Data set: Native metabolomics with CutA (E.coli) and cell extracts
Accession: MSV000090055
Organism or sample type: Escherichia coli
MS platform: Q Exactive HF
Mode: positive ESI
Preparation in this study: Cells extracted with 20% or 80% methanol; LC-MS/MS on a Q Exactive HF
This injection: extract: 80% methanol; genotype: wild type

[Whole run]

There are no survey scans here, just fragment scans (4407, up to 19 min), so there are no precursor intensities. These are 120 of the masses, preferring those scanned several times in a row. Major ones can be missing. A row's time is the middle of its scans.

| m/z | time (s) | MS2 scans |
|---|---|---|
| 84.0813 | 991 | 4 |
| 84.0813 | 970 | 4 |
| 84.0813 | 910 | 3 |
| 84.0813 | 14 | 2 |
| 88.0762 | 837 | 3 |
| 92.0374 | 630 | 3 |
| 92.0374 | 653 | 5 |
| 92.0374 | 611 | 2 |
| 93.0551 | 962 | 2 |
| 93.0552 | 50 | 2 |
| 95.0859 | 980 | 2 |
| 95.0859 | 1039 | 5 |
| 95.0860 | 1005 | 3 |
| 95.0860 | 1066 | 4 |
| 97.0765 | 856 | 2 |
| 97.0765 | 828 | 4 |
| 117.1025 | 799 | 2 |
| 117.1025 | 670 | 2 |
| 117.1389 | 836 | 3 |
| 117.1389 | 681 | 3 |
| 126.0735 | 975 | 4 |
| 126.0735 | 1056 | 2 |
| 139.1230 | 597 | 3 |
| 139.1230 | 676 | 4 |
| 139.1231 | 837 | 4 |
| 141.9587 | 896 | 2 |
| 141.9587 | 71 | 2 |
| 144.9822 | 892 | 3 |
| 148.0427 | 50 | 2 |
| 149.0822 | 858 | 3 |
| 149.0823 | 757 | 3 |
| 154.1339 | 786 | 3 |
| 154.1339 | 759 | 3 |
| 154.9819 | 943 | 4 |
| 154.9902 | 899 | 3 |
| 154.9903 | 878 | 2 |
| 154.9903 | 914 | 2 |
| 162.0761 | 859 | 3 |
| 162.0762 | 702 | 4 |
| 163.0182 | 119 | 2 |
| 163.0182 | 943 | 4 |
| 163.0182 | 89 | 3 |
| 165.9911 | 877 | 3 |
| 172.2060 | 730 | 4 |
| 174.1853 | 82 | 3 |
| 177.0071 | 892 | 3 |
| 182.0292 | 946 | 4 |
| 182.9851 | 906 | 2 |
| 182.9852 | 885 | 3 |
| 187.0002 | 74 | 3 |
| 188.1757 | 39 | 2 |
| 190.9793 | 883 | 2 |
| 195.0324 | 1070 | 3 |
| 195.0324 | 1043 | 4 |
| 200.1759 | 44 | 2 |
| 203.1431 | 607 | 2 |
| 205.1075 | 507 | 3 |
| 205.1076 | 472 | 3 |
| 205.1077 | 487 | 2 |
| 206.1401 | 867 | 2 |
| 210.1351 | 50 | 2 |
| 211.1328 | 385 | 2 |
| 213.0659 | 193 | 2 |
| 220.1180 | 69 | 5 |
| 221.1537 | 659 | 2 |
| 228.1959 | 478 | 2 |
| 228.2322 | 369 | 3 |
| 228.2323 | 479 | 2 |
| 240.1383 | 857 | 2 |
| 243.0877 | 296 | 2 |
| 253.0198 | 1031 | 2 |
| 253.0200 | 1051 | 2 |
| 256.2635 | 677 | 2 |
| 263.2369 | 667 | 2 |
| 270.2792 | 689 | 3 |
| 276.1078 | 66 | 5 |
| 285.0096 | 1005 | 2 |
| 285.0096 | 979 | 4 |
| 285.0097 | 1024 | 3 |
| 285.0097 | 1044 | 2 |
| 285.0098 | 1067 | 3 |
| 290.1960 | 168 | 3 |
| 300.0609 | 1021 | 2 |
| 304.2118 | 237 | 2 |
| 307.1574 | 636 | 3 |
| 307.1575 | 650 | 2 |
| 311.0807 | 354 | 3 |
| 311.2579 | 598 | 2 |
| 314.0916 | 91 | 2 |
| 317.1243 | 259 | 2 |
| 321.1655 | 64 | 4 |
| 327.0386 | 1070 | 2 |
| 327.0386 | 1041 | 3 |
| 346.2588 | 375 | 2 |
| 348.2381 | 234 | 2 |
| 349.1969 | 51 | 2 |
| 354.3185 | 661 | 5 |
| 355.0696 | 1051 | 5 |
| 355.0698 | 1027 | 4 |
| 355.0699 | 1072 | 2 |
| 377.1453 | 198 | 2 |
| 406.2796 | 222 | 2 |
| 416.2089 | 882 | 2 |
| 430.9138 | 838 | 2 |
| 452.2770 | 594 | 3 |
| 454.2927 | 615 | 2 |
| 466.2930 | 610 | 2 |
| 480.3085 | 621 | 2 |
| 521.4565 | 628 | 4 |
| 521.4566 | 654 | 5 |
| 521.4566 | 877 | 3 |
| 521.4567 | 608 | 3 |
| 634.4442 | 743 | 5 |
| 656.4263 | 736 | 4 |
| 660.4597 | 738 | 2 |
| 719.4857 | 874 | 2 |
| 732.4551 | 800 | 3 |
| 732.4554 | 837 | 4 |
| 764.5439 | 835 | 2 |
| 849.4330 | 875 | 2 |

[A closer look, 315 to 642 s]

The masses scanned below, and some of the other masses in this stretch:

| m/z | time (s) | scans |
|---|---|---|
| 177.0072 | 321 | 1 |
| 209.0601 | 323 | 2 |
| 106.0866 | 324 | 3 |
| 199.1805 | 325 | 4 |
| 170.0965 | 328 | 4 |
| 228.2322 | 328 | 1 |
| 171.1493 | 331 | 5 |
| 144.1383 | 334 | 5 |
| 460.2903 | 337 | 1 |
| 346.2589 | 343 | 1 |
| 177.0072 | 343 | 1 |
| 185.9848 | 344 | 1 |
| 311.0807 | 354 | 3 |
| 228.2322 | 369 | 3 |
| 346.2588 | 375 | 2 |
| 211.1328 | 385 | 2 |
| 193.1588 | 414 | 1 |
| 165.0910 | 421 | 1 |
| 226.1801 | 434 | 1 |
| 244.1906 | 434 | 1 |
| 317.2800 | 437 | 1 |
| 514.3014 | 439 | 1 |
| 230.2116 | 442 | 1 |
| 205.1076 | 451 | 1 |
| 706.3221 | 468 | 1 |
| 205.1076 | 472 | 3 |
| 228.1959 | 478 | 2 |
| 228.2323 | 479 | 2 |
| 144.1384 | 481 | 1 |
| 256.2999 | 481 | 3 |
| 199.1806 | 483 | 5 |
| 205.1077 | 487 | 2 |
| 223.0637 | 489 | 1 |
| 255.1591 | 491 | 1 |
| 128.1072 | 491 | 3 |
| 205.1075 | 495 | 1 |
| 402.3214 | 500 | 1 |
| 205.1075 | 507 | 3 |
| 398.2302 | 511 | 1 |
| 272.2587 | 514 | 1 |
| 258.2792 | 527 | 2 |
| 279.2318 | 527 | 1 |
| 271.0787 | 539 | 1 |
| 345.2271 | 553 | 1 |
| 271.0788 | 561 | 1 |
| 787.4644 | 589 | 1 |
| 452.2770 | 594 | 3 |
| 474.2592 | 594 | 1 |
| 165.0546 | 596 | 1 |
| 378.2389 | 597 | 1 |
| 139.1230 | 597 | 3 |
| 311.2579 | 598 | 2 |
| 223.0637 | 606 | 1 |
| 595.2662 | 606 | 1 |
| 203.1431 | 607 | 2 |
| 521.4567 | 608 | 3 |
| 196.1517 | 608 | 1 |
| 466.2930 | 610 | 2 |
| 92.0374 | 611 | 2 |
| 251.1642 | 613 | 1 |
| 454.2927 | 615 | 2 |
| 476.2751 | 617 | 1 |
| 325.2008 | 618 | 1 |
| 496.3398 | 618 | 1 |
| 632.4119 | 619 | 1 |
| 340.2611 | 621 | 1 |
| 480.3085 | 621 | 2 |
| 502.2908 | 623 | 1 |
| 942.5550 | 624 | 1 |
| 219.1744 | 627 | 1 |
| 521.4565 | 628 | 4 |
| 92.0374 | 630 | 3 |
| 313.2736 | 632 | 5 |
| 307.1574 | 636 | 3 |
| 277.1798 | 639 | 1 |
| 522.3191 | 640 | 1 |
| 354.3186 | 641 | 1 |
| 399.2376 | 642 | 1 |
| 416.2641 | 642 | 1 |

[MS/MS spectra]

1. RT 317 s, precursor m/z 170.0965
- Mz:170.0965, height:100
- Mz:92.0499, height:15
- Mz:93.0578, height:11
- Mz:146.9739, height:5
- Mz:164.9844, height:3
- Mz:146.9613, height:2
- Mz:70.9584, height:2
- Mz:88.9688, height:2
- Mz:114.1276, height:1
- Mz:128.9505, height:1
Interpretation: The ion is C12H12N+. Class: Benzene and substituted derivatives.
Fragment ions: 170.0965 = C12H12N+ (precursor); 93.0578 = C6H7N+•; 92.0499 = C6H6N+ (C6H6 lost)

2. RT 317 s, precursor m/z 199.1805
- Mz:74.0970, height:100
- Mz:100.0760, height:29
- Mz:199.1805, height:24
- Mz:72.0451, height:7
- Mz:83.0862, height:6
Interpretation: Ion C11H23N2O+, likely [M+H]+ of C11H22N2O; structure open. Class: Organic carbonic acids and derivatives.
Fragment ions: 199.1805 = C11H23N2O+ (precursor); 100.0760 = C5H10NO+ (C6H13N lost); 83.0862 = C6H11+ (C5H12N2O lost); 74.0970 = C4H12N+ (C7H11NO lost); 72.0451 = C3H6NO+ (C8H17N lost)
Structure candidates for C11H22N2O [M+H]+, most likely first: 3-cyclohexyl-1,1-diethylurea, CCN(CC)C(=O)NC1CCCCC1, p=0.20; not listed, p=0.80

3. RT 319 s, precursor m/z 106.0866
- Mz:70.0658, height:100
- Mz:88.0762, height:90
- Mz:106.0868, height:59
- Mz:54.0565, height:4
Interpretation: The ion is C4H12NO2+.
Fragment ions: 106.0868 = C4H12NO2+ (precursor); 88.0762 = C4H10NO+ (H2O lost); 70.0658 = C4H8N+ (2 H2O lost)
Structure candidates for C4H11NO2 [M+H]+, most likely first: Diethanolamine, OCCNCCO, p=0.11; 1-[hydroxy(methyl)amino]propan-2-ol, CC(O)CN(C)O, p=0.05; 1-aminobutane-1,3-diol, CC(O)CC(N)O, p=0.04; 1-(methylamino)propane-2,2-diol, CNCC(C)(O)O, p=0.03; not listed, p=0.77

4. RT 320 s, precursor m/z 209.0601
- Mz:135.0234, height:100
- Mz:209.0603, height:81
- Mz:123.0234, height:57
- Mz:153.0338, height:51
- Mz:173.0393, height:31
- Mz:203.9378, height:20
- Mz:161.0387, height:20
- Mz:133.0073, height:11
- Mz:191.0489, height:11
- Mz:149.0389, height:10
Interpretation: Precursor ion composition C14H9O2+; no structure assigned.

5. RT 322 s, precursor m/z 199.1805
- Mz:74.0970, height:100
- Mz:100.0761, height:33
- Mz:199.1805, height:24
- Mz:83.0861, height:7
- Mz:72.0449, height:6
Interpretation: Ion C11H23N2O+, likely [M+H]+ of C11H22N2O; structure open. Class: Organic carbonic acids and derivatives.
Fragment ions: 199.1805 = C11H23N2O+ (precursor); 100.0761 = C5H10NO+ (C6H13N lost); 83.0861 = C6H11+ (C5H12N2O lost); 74.0970 = C4H12N+ (C7H11NO lost); 72.0449 = C3H6NO+ (C8H17N lost)
Structure candidates for C11H22N2O [M+H]+, most likely first: 3-cyclohexyl-1,1-diethylurea, CCN(CC)C(=O)NC1CCCCC1, p=0.20; not listed, p=0.80

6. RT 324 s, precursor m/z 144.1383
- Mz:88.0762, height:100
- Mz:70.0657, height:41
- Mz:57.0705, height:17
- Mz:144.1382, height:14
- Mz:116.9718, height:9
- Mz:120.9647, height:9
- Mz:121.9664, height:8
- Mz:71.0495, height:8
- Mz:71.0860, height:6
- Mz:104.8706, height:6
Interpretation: Ion C8H18NO+, likely [M+H]+ of C8H17NO; structure open.
Fragment ions: 144.1382 = C8H18NO+ (precursor); 88.0762 = C4H10NO+ (C4H8 lost); 71.0860 = C5H11+ (C3H7NO lost); 71.0495 = C4H7O+ (C4H11N lost); 70.0657 = C4H8N+ (C4H10O lost); 57.0705 = C4H9+ (C4H9NO lost)

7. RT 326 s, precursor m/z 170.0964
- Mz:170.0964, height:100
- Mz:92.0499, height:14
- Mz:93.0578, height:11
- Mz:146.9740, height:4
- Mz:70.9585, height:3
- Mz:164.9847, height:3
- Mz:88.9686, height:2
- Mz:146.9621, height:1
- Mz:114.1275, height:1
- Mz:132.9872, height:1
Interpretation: The ion is C12H12N+. Class: Benzene and substituted derivatives.
Fragment ions: 170.0964 = C12H12N+ (precursor); 93.0578 = C6H7N+•; 92.0499 = C6H6N+ (C6H6 lost)

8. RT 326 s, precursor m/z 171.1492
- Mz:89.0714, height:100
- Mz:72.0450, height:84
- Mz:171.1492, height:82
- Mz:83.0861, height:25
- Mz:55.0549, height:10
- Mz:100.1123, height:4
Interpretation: Ion C9H19N2O+, likely [M+H]+ of C9H18N2O; structure open.
Fragment ions: 171.1492 = C9H19N2O+ (precursor); 100.1123 = C6H14N+ (C3H5NO lost); 89.0714 = C3H9N2O+ (C6H10 lost); 83.0861 = C6H11+ (C3H8N2O lost); 72.0450 = C3H6NO+ (C6H13N lost); 55.0549 = C4H7+ (C5H12N2O lost)
Structure candidates for C9H18N2O [M+H]+, most likely first: 3-Cyclohexyl-1,1-dimethylurea, CN(C)C(=O)NC1CCCCC1, p=0.28; not listed, p=0.72

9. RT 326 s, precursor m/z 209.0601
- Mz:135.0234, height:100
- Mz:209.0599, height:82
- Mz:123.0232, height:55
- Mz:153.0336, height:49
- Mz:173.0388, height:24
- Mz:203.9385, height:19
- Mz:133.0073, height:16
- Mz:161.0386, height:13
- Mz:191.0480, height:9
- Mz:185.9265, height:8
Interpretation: Level 4: C14H9O2+.

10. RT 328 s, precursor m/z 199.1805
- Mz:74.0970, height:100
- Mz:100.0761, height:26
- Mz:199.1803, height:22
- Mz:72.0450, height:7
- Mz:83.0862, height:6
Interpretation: Ion C11H23N2O+, likely [M+H]+ of C11H22N2O; structure open. Class: Organic carbonic acids and derivatives.
Fragment ions: 199.1803 = C11H23N2O+ (precursor); 100.0761 = C5H10NO+ (C6H13N lost); 83.0862 = C6H11+ (C5H12N2O lost); 74.0970 = C4H12N+ (C7H11NO lost); 72.0450 = C3H6NO+ (C8H17N lost)
Structure candidates for C11H22N2O [M+H]+, most likely first: 3-cyclohexyl-1,1-diethylurea, CCN(CC)C(=O)NC1CCCCC1, p=0.20; not listed, p=0.80

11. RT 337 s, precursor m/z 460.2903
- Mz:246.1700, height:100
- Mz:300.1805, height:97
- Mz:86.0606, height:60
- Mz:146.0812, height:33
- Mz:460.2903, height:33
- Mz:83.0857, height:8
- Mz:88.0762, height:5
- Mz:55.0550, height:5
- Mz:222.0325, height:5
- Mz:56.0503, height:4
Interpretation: Tentative composition C23H42NO8+.
Fragment ions: 460.2903 = C23H42NO8+ (precursor); 300.1805 = C15H26NO5+ (C8H16O3 lost); 246.1700 = C12H24NO4+; 146.0812 = C6H12NO3+; 88.0762 = C4H10NO+; 86.0606 = C4H8NO+; 83.0857 = C6H11+; 55.0550 = C4H7+
Structure candidates for C23H41NO8 [M+H]+, most likely first: C=CC(=O)OCCCCCCOC(=O)CCN(CCO)CCC(=O)OCCCCCCO (in silico), p=0.12; not listed, p=0.88

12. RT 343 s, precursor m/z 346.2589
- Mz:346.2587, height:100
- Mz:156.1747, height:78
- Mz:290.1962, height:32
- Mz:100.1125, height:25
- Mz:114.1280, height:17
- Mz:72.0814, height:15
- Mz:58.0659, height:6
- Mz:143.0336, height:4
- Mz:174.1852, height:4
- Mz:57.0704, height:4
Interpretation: The ion is C18H36NO5+. Class: Carboxylic acids and derivatives.
Fragment ions: 346.2587 = C18H36NO5+ (precursor); 290.1962 = C14H28NO5+ (C4H8 lost); 174.1852 = C10H24NO+ (C8H12O4 lost); 156.1747 = C10H22N+ (C8H14O5 lost); 143.0336 = C6H7O4+; 114.1280 = C7H16N+; 100.1125 = C6H14N+; 72.0814 = C4H10N+; 58.0659 = C3H8N+; 57.0704 = C4H9+

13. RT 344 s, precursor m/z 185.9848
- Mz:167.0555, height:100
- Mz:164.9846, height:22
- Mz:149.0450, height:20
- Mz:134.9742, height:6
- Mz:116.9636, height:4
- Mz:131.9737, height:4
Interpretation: Reads as inorganic or metal-containing ion.

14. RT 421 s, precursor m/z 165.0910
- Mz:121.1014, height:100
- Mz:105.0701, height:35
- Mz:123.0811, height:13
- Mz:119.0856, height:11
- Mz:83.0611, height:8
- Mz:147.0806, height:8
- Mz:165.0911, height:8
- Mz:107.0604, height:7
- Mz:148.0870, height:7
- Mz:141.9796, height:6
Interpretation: The ion is C10H13O2+. Class: Benzene and substituted derivatives.
Fragment ions: 165.0911 = C10H13O2+ (precursor); 147.0806 = C10H11O+ (H2O lost); 123.0811 = C8H11O+ (C2H2O lost); 121.1014 = C9H13+ (CO2 lost); 119.0856 = C9H11+ (CH2O2 lost); 105.0701 = C8H9+ (C2H4O2 lost)

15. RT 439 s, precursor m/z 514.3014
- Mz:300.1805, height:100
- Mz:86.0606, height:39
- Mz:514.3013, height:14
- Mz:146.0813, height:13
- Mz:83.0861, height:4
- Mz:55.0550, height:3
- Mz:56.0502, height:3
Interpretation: Ion C26H44NO9+; neutral C26H43NO9, RDBE 6; structure open.
Fragment ions: 514.3013 = C26H44NO9+ (precursor); 300.1805 = C15H26NO5+; 146.0813 = C6H12NO3+; 86.0606 = C4H8NO+; 83.0861 = C6H11+

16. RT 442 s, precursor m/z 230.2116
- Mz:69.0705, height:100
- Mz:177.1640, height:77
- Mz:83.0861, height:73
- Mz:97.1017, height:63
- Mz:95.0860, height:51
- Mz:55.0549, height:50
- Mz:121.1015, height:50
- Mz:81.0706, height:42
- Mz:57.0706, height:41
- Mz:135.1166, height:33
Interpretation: Ion C13H28NO2+, likely [M+H]+ of C13H27NO2; structure open. Class: Fatty Acyls.
Fragment ions: 177.1640 = C13H21+ (2 H2O + NH3 lost); 135.1166 = C10H15+; 121.1015 = C9H13+; 97.1017 = C7H13+ (C6H15NO2 lost); 95.0860 = C7H11+; 83.0861 = C6H11+ (C7H17NO2 lost); 81.0706 = C6H9+; 69.0705 = C5H9+ (C8H19NO2 lost); 57.0706 = C4H9+ (C9H19NO2 lost); 55.0549 = C4H7+ (C9H21NO2 lost)
Structure candidates for C13H27NO2 [M+H]+, most likely first: NC(=O)CCCCCCCCCCCCO (in silico), p=0.07; 13-amino-tridecanoic acid, NCCCCCCCCCCCCC(=O)O, p=0.05; 12-aminotridecanoic acid, CC(N)CCCCCCCCCCC(=O)O, p=0.05; not listed, p=0.83

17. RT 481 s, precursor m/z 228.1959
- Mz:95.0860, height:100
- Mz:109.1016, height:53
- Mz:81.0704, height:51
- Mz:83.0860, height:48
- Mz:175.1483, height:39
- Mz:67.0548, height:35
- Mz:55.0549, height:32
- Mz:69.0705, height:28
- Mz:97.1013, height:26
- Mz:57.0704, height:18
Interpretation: The ion is C13H26NO2+.
Fragment ions: 175.1483 = C13H19+ (2 H2O + NH3 lost); 109.1016 = C8H13+ (C5H13NO2 lost); 97.1013 = C7H13+ (C6H13NO2 lost); 95.0860 = C7H11+ (C6H15NO2 lost); 83.0860 = C6H11+ (C7H15NO2 lost); 81.0704 = C6H9+ (C7H17NO2 lost); 69.0705 = C5H9+ (C8H17NO2 lost); 67.0548 = C5H7+ (C8H19NO2 lost); 57.0704 = C4H9+ (C9H17NO2 lost); 55.0549 = C4H7+ (C9H19NO2 lost)

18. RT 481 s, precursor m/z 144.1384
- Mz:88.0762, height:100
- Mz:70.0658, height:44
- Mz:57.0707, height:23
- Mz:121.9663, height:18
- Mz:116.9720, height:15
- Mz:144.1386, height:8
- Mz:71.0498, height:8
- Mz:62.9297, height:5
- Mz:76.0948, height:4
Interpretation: Ion C8H18NO+, likely [M+H]+ of C8H17NO; structure open.
Fragment ions: 144.1386 = C8H18NO+ (precursor); 88.0762 = C4H10NO+ (C4H8 lost); 71.0498 = C4H7O+ (C4H11N lost); 70.0658 = C4H8N+ (C4H10O lost); 57.0707 = C4H9+ (C4H9NO lost)

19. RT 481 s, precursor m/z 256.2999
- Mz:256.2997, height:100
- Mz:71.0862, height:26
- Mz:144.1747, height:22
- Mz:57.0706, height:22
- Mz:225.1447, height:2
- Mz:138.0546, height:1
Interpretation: The ion is C17H38N+. Class: Organonitrogen compounds.
Fragment ions: 256.2997 = C17H38N+ (precursor); 144.1747 = C9H22N+ (C8H16 lost); 71.0862 = C5H11+ (C12H27N lost); 57.0706 = C4H9+ (C13H29N lost)

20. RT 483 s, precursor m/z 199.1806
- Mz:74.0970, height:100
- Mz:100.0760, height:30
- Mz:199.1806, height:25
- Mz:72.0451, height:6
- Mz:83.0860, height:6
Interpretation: Ion C11H23N2O+, likely [M+H]+ of C11H22N2O; structure open. Class: Organic carbonic acids and derivatives.
Fragment ions: 199.1806 = C11H23N2O+ (precursor); 100.0760 = C5H10NO+ (C6H13N lost); 83.0860 = C6H11+ (C5H12N2O lost); 74.0970 = C4H12N+ (C7H11NO lost); 72.0451 = C3H6NO+ (C8H17N lost)
Structure candidates for C11H22N2O [M+H]+, most likely first: 3-cyclohexyl-1,1-diethylurea, CCN(CC)C(=O)NC1CCCCC1, p=0.20; not listed, p=0.80

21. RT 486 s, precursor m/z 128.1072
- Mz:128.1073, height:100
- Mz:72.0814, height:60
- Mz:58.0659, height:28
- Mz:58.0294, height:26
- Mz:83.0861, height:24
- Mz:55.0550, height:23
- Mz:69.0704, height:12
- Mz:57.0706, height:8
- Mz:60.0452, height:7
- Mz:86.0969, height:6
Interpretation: The ion is C7H14NO+.
Fragment ions: 128.1073 = C7H14NO+ (precursor); 86.0969 = C5H12N+ (C2H2O lost); 83.0861 = C6H11+ (CH3NO lost); 72.0814 = C4H10N+ (C3H4O lost); 69.0704 = C5H9+ (C2H5NO lost); 60.0452 = C2H6NO+ (C5H8 lost); 58.0659 = C3H8N+ (C4H6O lost); 58.0294 = C2H4NO+ (C5H10 lost); 57.0706 = C4H9+ (C3H5NO lost); 55.0550 = C4H7+ (C3H7NO lost)

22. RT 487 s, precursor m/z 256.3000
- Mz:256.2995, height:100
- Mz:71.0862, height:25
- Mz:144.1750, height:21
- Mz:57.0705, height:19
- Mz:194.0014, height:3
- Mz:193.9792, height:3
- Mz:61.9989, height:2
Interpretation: The ion is C17H38N+. Class: Organonitrogen compounds.
Fragment ions: 256.2995 = C17H38N+ (precursor); 144.1750 = C9H22N+ (C8H16 lost); 71.0862 = C5H11+ (C12H27N lost); 57.0705 = C4H9+ (C13H29N lost)

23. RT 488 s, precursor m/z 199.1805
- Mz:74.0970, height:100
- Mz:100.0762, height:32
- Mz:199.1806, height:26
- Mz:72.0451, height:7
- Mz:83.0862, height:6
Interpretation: Ion C11H23N2O+, likely [M+H]+ of C11H22N2O; structure open. Class: Organic carbonic acids and derivatives.
Fragment ions: 199.1806 = C11H23N2O+ (precursor); 100.0762 = C5H10NO+ (C6H13N lost); 83.0862 = C6H11+ (C5H12N2O lost); 74.0970 = C4H12N+ (C7H11NO lost); 72.0451 = C3H6NO+ (C8H17N lost)
Structure candidates for C11H22N2O [M+H]+, most likely first: 3-cyclohexyl-1,1-diethylurea, CCN(CC)C(=O)NC1CCCCC1, p=0.20; not listed, p=0.80

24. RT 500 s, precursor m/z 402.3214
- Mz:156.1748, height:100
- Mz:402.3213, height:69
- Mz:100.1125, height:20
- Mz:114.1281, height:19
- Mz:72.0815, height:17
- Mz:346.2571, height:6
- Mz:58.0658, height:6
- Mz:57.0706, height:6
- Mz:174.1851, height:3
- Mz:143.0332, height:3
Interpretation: Ion C22H44NO5+, likely [M+H]+ of C22H43NO5; structure open.
Fragment ions: 402.3213 = C22H44NO5+ (precursor); 156.1748 = C10H22N+; 114.1281 = C7H16N+; 100.1125 = C6H14N+; 72.0815 = C4H10N+; 58.0658 = C3H8N+; 57.0706 = C4H9+

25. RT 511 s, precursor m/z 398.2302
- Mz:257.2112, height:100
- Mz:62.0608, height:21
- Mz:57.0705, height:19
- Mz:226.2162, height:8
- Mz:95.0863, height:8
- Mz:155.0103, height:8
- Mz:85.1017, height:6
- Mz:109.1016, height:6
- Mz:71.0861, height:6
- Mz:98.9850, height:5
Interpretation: Level 3: LPE 12:0 | C17H36NO7P | [M+H]+. The spectrum gives chain length, not branching or attachment site.
Fragment ions: 257.2112 = C15H29O3+ (C2H8NO4P lost); 226.2162 = C14H28NO+ (C3H9O6P lost); 155.0103 = C3H8O5P+; 109.1016 = C8H13+; 98.9850 = H4O4P+; 95.0863 = C7H11+; 85.1017 = C6H13+; 71.0861 = C5H11+; 62.0608 = C2H8NO+; 57.0705 = C4H9+

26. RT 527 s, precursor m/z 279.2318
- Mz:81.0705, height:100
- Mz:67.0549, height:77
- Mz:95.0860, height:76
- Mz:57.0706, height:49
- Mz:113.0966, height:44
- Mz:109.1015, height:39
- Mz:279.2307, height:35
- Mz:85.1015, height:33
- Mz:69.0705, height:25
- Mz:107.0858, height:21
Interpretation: The ion is C18H31O2+. Class: Fatty Acyls.
Fragment ions: 279.2307 = C18H31O2+ (precursor); 113.0966 = C7H13O+ (C11H18O lost); 109.1015 = C8H13+ (C10H18O2 lost); 107.0858 = C8H11+ (C10H20O2 lost); 95.0860 = C7H11+ (C11H20O2 lost); 85.1015 = C6H13+ (C12H18O2 lost); 81.0705 = C6H9+ (C12H22O2 lost); 69.0705 = C5H9+; 67.0549 = C5H7+; 57.0706 = C4H9+

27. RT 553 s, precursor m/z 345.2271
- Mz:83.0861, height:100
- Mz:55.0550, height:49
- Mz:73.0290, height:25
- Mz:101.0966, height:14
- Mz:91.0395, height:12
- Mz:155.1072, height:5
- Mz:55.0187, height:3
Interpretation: The ion is C18H33O6+.
Fragment ions: 155.1072 = C9H15O2+ (C9H18O4 lost); 101.0966 = C6H13O+; 91.0395 = C3H7O3+; 83.0861 = C6H11+; 73.0290 = C3H5O2+; 55.0550 = C4H7+

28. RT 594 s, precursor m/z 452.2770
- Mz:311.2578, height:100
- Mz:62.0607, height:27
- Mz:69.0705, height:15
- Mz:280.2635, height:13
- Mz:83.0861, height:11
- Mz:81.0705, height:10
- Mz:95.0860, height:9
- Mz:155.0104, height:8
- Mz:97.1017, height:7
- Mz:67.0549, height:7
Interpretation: lysophosphatidylethanolamine; LPE 16:1; C21H42NO7P; [M+H]+.
Fragment ions: 311.2578 = C19H35O3+ (C2H8NO4P lost); 280.2635 = C18H34NO+ (C3H9O6P lost); 155.0104 = C3H8O5P+; 97.1017 = C7H13+; 95.0860 = C7H11+; 83.0861 = C6H11+; 81.0705 = C6H9+; 69.0705 = C5H9+; 67.0549 = C5H7+; 62.0607 = C2H8NO+

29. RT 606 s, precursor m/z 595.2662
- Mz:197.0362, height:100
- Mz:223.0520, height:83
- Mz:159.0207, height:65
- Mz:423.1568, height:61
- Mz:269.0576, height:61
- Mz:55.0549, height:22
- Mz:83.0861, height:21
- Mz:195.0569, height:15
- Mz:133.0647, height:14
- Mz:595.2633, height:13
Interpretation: Small ions: 133.0647 C9H9O+, 83.0861 C6H11+.

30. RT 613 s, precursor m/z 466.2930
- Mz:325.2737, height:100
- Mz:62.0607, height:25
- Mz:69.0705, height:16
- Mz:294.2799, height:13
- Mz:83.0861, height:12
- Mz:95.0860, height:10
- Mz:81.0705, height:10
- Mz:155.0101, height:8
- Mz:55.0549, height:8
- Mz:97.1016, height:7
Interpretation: [M+H]+ of LPE 17:1, C22H44NO7P (rule-based lipid annotation).
Fragment ions: 325.2737 = C20H37O3+ (C2H8NO4P lost); 294.2799 = C19H36NO+ (C3H9O6P lost); 155.0101 = C3H8O5P+; 97.1016 = C7H13+; 95.0860 = C7H11+; 83.0861 = C6H11+; 81.0705 = C6H9+; 69.0705 = C5H9+; 62.0607 = C2H8NO+; 55.0549 = C4H7+

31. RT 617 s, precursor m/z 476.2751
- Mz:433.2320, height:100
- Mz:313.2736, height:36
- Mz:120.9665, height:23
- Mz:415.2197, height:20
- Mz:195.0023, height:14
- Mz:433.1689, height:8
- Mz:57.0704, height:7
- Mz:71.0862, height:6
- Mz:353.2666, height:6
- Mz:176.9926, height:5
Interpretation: [M+Na]+ of LPE 16:0, C21H44NO7P; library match, given at the level the spectrum supports. Branching and the place of the chain on the backbone are not determined. Belongs to lysophosphatidylethanolamine.
Fragment ions: 353.2666 = C19H38NaO4+ (C2H6NO3P lost); 313.2736 = C19H37O3+ (C2H7NNaO4P lost); 195.0023 = C3H9NaO6P+; 176.9926 = C3H7NaO5P+

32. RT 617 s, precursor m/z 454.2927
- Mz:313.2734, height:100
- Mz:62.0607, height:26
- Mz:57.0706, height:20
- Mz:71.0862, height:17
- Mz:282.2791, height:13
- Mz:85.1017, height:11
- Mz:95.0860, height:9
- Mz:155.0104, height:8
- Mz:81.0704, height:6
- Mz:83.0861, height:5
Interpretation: Appears at about the same time as scan 31, and the two masses fit one molecule, C21H44NO7P, as [M+Na]+ there and [M+H]+ here. Lipid: LPE 16:0 (C21H44NO7P, [M+H]+).
Fragment ions: 313.2734 = C19H37O3+ (C2H8NO4P lost); 282.2791 = C18H36NO+ (C3H9O6P lost); 155.0104 = C3H8O5P+; 95.0860 = C7H11+; 85.1017 = C6H13+; 83.0861 = C6H11+; 81.0704 = C6H9+; 71.0862 = C5H11+; 62.0607 = C2H8NO+; 57.0706 = C4H9+

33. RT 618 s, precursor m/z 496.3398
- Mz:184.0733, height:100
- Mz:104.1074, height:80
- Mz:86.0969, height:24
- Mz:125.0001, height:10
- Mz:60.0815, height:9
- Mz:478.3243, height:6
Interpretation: LPC 16:0, C24H50NO7P, [M+H]+; lysophosphatidylcholine by its class-specific fragments.
Fragment ions: 184.0733 = C5H15NO4P+; 125.0001 = C2H6O4P+; 104.1074 = C5H14NO+; 86.0969 = C5H12N+; 60.0815 = C3H10N+

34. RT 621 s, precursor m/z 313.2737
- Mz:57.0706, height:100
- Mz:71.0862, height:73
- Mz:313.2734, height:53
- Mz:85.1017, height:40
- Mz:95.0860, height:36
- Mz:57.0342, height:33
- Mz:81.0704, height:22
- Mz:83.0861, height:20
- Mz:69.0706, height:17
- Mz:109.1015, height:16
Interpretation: The ion is C19H37O3+. Class: Glycerolipids. Possibly formed in the source.
Fragment ions: 313.2734 = C19H37O3+ (precursor); 109.1015 = C8H13+; 95.0860 = C7H11+; 85.1017 = C6H13+; 83.0861 = C6H11+; 81.0704 = C6H9+; 71.0862 = C5H11+; 69.0706 = C5H9+; 57.0706 = C4H9+; 57.0342 = C3H5O+

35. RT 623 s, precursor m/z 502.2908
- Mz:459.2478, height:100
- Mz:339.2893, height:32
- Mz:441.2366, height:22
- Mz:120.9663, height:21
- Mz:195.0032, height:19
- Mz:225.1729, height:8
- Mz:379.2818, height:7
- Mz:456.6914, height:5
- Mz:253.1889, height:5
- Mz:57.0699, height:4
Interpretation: Lipid LPE 18:1 (C23H46NO7P, [M+Na]+), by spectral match. Belongs to lysophosphatidylethanolamine.
Fragment ions: 459.2478 = C21H41NaO7P+ (C2H5N lost); 379.2818 = C21H40NaO4+ (C2H6NO3P lost); 339.2893 = C21H39O3+ (C2H7NNaO4P lost); 195.0032 = C3H9NaO6P+

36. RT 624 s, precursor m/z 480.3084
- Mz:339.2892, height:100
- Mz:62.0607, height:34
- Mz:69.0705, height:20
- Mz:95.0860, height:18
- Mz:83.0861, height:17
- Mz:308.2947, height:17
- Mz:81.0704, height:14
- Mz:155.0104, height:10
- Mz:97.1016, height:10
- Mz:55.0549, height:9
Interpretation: Elutes with scan 35, and together they fit one molecule, C23H46NO7P, as [M+Na]+ there and [M+H]+ here. LPE 18:1, C23H46NO7P, [M+H]+; lysophosphatidylethanolamine by its class-specific fragments.
Fragment ions: 339.2892 = C21H39O3+ (C2H8NO4P lost); 308.2947 = C20H38NO+ (C3H9O6P lost); 155.0104 = C3H8O5P+; 97.1016 = C7H13+; 95.0860 = C7H11+; 83.0861 = C6H11+; 81.0704 = C6H9+; 69.0705 = C5H9+; 62.0607 = C2H8NO+; 55.0549 = C4H7+

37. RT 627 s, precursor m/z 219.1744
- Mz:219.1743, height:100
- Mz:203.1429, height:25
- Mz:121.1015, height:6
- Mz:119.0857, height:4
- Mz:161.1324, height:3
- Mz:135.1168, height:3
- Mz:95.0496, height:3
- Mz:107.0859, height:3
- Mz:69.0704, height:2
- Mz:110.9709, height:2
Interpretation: The ion is C15H23O+.
Fragment ions: 219.1743 = C15H23O+ (precursor); 203.1429 = C14H19O+ (CH4 lost); 161.1324 = C12H17+ (C3H6O lost); 135.1168 = C10H15+ (C5H8O lost); 121.1015 = C9H13+ (C6H10O lost); 119.0857 = C9H11+ (C6H12O lost); 107.0859 = C8H11+ (C7H12O lost); 95.0496 = C6H7O+ (C9H16 lost); 69.0704 = C5H9+ (C10H14O lost)

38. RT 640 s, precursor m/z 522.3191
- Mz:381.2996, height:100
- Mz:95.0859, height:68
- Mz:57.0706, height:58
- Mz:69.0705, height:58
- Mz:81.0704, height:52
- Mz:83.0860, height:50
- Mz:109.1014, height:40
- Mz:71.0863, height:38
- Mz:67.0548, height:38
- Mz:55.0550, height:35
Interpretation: Tentative composition C25H49NO8P+. Class: Glycerophospholipids.
Fragment ions: 381.2996 = C23H41O4+ (C2H8NO4P lost); 109.1014 = C8H13+; 95.0859 = C7H11+; 83.0860 = C6H11+; 81.0704 = C6H9+; 71.0863 = C5H11+; 69.0705 = C5H9+; 67.0548 = C5H7+; 57.0706 = C4H9+; 55.0550 = C4H7+

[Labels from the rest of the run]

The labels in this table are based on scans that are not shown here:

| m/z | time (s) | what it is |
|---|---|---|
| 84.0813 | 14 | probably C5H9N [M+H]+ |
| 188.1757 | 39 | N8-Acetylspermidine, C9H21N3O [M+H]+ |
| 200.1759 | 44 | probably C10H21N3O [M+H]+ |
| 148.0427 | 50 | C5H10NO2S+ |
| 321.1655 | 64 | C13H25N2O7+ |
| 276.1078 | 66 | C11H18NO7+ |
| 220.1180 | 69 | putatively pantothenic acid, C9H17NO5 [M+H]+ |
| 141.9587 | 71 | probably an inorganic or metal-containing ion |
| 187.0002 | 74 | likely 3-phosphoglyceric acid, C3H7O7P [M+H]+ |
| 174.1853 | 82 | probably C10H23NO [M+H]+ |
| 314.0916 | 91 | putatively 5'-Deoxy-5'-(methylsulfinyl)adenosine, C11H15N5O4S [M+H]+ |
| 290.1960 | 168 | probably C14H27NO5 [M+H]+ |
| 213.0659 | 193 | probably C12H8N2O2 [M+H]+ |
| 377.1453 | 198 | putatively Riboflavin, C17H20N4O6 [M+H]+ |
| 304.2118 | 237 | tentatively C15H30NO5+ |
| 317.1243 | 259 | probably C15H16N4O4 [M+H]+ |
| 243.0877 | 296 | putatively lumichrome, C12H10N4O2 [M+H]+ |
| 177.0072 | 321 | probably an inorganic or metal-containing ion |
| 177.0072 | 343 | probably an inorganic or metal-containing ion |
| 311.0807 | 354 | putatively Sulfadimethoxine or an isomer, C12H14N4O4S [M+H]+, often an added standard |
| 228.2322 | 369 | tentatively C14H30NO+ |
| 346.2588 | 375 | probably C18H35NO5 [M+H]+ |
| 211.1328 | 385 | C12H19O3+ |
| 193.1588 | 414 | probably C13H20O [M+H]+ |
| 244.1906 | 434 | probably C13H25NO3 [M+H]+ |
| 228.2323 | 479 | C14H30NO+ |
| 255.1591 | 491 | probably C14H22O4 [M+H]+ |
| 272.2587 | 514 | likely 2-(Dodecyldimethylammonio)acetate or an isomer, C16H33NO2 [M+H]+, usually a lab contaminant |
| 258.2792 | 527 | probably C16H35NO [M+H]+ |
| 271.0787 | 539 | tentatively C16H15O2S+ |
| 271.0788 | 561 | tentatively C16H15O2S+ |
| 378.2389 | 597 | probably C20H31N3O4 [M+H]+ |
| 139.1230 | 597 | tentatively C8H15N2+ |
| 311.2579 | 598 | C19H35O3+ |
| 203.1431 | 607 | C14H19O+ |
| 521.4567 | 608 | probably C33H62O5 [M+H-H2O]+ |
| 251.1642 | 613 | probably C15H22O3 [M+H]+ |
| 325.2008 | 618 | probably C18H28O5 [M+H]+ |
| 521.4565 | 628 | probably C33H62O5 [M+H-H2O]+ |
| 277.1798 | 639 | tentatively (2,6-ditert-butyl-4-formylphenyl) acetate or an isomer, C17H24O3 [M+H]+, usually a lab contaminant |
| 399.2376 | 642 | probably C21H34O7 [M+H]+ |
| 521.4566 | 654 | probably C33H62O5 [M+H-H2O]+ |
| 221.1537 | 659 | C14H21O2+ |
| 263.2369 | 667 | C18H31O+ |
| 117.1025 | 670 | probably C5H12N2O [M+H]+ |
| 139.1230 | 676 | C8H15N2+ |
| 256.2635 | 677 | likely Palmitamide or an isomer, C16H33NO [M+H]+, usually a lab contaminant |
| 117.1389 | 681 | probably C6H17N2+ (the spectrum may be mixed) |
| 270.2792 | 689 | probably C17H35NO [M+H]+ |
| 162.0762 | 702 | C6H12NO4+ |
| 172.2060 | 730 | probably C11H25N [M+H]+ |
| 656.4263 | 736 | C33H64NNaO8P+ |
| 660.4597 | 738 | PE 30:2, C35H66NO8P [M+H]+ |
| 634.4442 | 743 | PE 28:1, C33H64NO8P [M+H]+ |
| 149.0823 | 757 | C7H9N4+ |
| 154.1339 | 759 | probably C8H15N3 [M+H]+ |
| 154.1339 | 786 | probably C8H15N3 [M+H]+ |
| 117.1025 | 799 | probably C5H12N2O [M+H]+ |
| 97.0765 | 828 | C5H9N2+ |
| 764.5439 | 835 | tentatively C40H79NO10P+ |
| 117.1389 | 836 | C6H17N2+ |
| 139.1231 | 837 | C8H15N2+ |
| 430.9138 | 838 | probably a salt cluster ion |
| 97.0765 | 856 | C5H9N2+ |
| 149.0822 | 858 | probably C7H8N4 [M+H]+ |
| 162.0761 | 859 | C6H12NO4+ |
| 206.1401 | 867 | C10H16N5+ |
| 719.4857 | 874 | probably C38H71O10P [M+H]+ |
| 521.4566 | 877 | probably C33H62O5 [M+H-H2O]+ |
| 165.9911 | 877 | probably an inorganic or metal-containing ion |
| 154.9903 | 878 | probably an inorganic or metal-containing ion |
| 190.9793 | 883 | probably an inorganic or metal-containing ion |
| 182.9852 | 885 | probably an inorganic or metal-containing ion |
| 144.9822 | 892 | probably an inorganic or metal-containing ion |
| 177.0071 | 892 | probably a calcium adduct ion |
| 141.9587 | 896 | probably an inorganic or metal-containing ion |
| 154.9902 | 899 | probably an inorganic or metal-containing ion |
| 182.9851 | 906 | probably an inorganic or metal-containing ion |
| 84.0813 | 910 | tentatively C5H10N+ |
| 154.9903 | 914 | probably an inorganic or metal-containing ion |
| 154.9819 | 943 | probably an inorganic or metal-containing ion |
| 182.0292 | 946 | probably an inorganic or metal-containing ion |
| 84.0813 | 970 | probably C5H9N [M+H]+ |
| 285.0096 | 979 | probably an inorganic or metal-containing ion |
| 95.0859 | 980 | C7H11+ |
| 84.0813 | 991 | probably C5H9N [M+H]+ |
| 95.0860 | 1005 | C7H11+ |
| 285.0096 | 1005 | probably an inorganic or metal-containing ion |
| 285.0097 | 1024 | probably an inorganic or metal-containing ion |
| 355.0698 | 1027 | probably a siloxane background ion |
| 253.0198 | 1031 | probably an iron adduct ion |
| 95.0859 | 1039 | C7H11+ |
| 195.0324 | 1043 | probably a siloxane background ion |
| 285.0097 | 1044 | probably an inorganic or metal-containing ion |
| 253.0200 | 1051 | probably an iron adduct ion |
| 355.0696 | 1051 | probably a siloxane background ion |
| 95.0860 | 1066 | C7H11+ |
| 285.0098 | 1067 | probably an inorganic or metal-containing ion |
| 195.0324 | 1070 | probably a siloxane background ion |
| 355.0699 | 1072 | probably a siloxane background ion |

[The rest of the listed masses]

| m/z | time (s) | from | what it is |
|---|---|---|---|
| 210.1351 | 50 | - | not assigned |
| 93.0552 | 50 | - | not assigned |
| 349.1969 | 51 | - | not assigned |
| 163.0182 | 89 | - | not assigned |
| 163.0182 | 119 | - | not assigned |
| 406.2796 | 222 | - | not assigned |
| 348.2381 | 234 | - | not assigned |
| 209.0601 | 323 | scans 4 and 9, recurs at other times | C14H9O2+ (perhaps background, or a peak's tail) |
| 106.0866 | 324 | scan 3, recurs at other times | C4H12NO2+ (perhaps background, or a peak's tail) |
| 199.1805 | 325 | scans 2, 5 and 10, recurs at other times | probably C11H22N2O [M+H]+ (perhaps background, or a peak's tail) |
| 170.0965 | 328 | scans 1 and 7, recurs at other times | C12H12N+ (perhaps background, or a peak's tail) |
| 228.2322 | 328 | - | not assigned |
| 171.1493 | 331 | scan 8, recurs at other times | probably C9H18N2O [M+H]+ (perhaps background, or a peak's tail) |
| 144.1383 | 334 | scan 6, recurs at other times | probably C8H17NO [M+H]+ (perhaps background, or a peak's tail) |
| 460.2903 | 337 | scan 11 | tentatively C23H42NO8+ |
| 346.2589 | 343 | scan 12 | C18H36NO5+ |
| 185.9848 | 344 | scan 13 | probably an inorganic or metal-containing ion |
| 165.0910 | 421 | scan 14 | C10H13O2+ |
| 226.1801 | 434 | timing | probably [M+H-H2O]+ of the molecule that gives 244.1906 (C13H25NO3) |
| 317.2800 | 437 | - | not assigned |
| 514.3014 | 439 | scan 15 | C26H44NO9+ |
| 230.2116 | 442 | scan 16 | probably C13H27NO2 [M+H]+ |
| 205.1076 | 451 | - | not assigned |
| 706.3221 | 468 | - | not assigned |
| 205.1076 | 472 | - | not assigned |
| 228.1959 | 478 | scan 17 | C13H26NO2+ |
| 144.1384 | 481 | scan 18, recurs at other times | probably C8H17NO [M+H]+ (perhaps background, or a peak's tail) |
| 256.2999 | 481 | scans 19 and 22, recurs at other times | C17H38N+ (perhaps background, or a peak's tail) |
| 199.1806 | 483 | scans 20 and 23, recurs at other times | probably C11H22N2O [M+H]+ (perhaps background, or a peak's tail) |
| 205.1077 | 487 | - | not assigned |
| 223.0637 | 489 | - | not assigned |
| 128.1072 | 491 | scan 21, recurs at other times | C7H14NO+ (perhaps background, or a peak's tail) |
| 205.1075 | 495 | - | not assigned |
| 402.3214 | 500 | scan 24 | probably C22H43NO5 [M+H]+ |
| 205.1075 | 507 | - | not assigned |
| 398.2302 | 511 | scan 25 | LPE 12:0, C17H36NO7P [M+H]+ |
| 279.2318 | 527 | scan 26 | C18H31O2+ |
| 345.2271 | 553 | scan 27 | C18H33O6+ |
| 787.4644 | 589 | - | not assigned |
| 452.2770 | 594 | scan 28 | LPE 16:1, C21H42NO7P [M+H]+ |
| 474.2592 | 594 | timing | probably [M+Na]+ of the molecule that gives 452.2770 (LPE 16:1) |
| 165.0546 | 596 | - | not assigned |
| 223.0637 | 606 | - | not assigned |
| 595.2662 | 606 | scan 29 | not assigned |
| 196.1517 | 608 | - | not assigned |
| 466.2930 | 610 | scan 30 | LPE 17:1, C22H44NO7P [M+H]+ |
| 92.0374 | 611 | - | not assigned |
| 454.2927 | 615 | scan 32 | LPE 16:0, C21H44NO7P [M+H]+ |
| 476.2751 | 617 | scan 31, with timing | probably [M+Na]+ of the molecule that gives 454.2927 (LPE 16:0) |
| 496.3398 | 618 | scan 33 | LPC 16:0, C24H50NO7P [M+H]+ |
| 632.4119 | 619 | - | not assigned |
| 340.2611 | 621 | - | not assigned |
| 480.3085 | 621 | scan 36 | LPE 18:1, C23H46NO7P [M+H]+ |
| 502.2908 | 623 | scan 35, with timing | probably [M+Na]+ of the molecule that gives 480.3085 (LPE 18:1) |
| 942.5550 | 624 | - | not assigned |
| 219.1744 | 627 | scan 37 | C15H23O+ |
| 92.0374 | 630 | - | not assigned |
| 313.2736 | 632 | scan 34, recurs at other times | C19H37O3+ (perhaps background, or a peak's tail) |
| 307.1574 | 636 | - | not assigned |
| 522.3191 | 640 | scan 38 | tentatively C25H49NO8P+ |
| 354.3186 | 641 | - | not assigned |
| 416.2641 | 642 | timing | probably [M+NH4]+ of the molecule that gives 399.2376 (C21H34O7) |
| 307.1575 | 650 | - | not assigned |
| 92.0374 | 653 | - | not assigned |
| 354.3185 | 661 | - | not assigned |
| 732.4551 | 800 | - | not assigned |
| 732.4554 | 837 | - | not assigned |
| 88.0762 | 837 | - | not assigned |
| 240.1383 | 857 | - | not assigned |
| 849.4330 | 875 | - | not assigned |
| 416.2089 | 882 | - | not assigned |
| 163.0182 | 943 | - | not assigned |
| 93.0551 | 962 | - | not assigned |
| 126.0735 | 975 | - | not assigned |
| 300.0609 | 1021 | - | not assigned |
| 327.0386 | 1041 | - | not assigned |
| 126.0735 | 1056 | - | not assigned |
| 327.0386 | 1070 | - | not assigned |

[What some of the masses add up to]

- At 434 s, 2 masses probably come from one molecule, C13H25NO3: 244.1906 [M+H]+ and 226.1801 [M+H-H2O]+.
- At 594 s, 2 masses probably come from one molecule, LPE 16:1 (C21H42NO7P): 452.2770 [M+H]+ and 474.2592 [M+Na]+.
- At 615 s, 2 masses probably come from one molecule, LPE 16:0 (C21H44NO7P): 454.2927 [M+H]+ and 476.2751 [M+Na]+.
- At 621 s, 2 masses probably come from one molecule, LPE 18:1 (C23H46NO7P): 480.3085 [M+H]+ and 502.2908 [M+Na]+.
- At 642 s, 2 masses probably come from one molecule, C21H34O7: 399.2376 [M+H]+ and 416.2641 [M+NH4]+.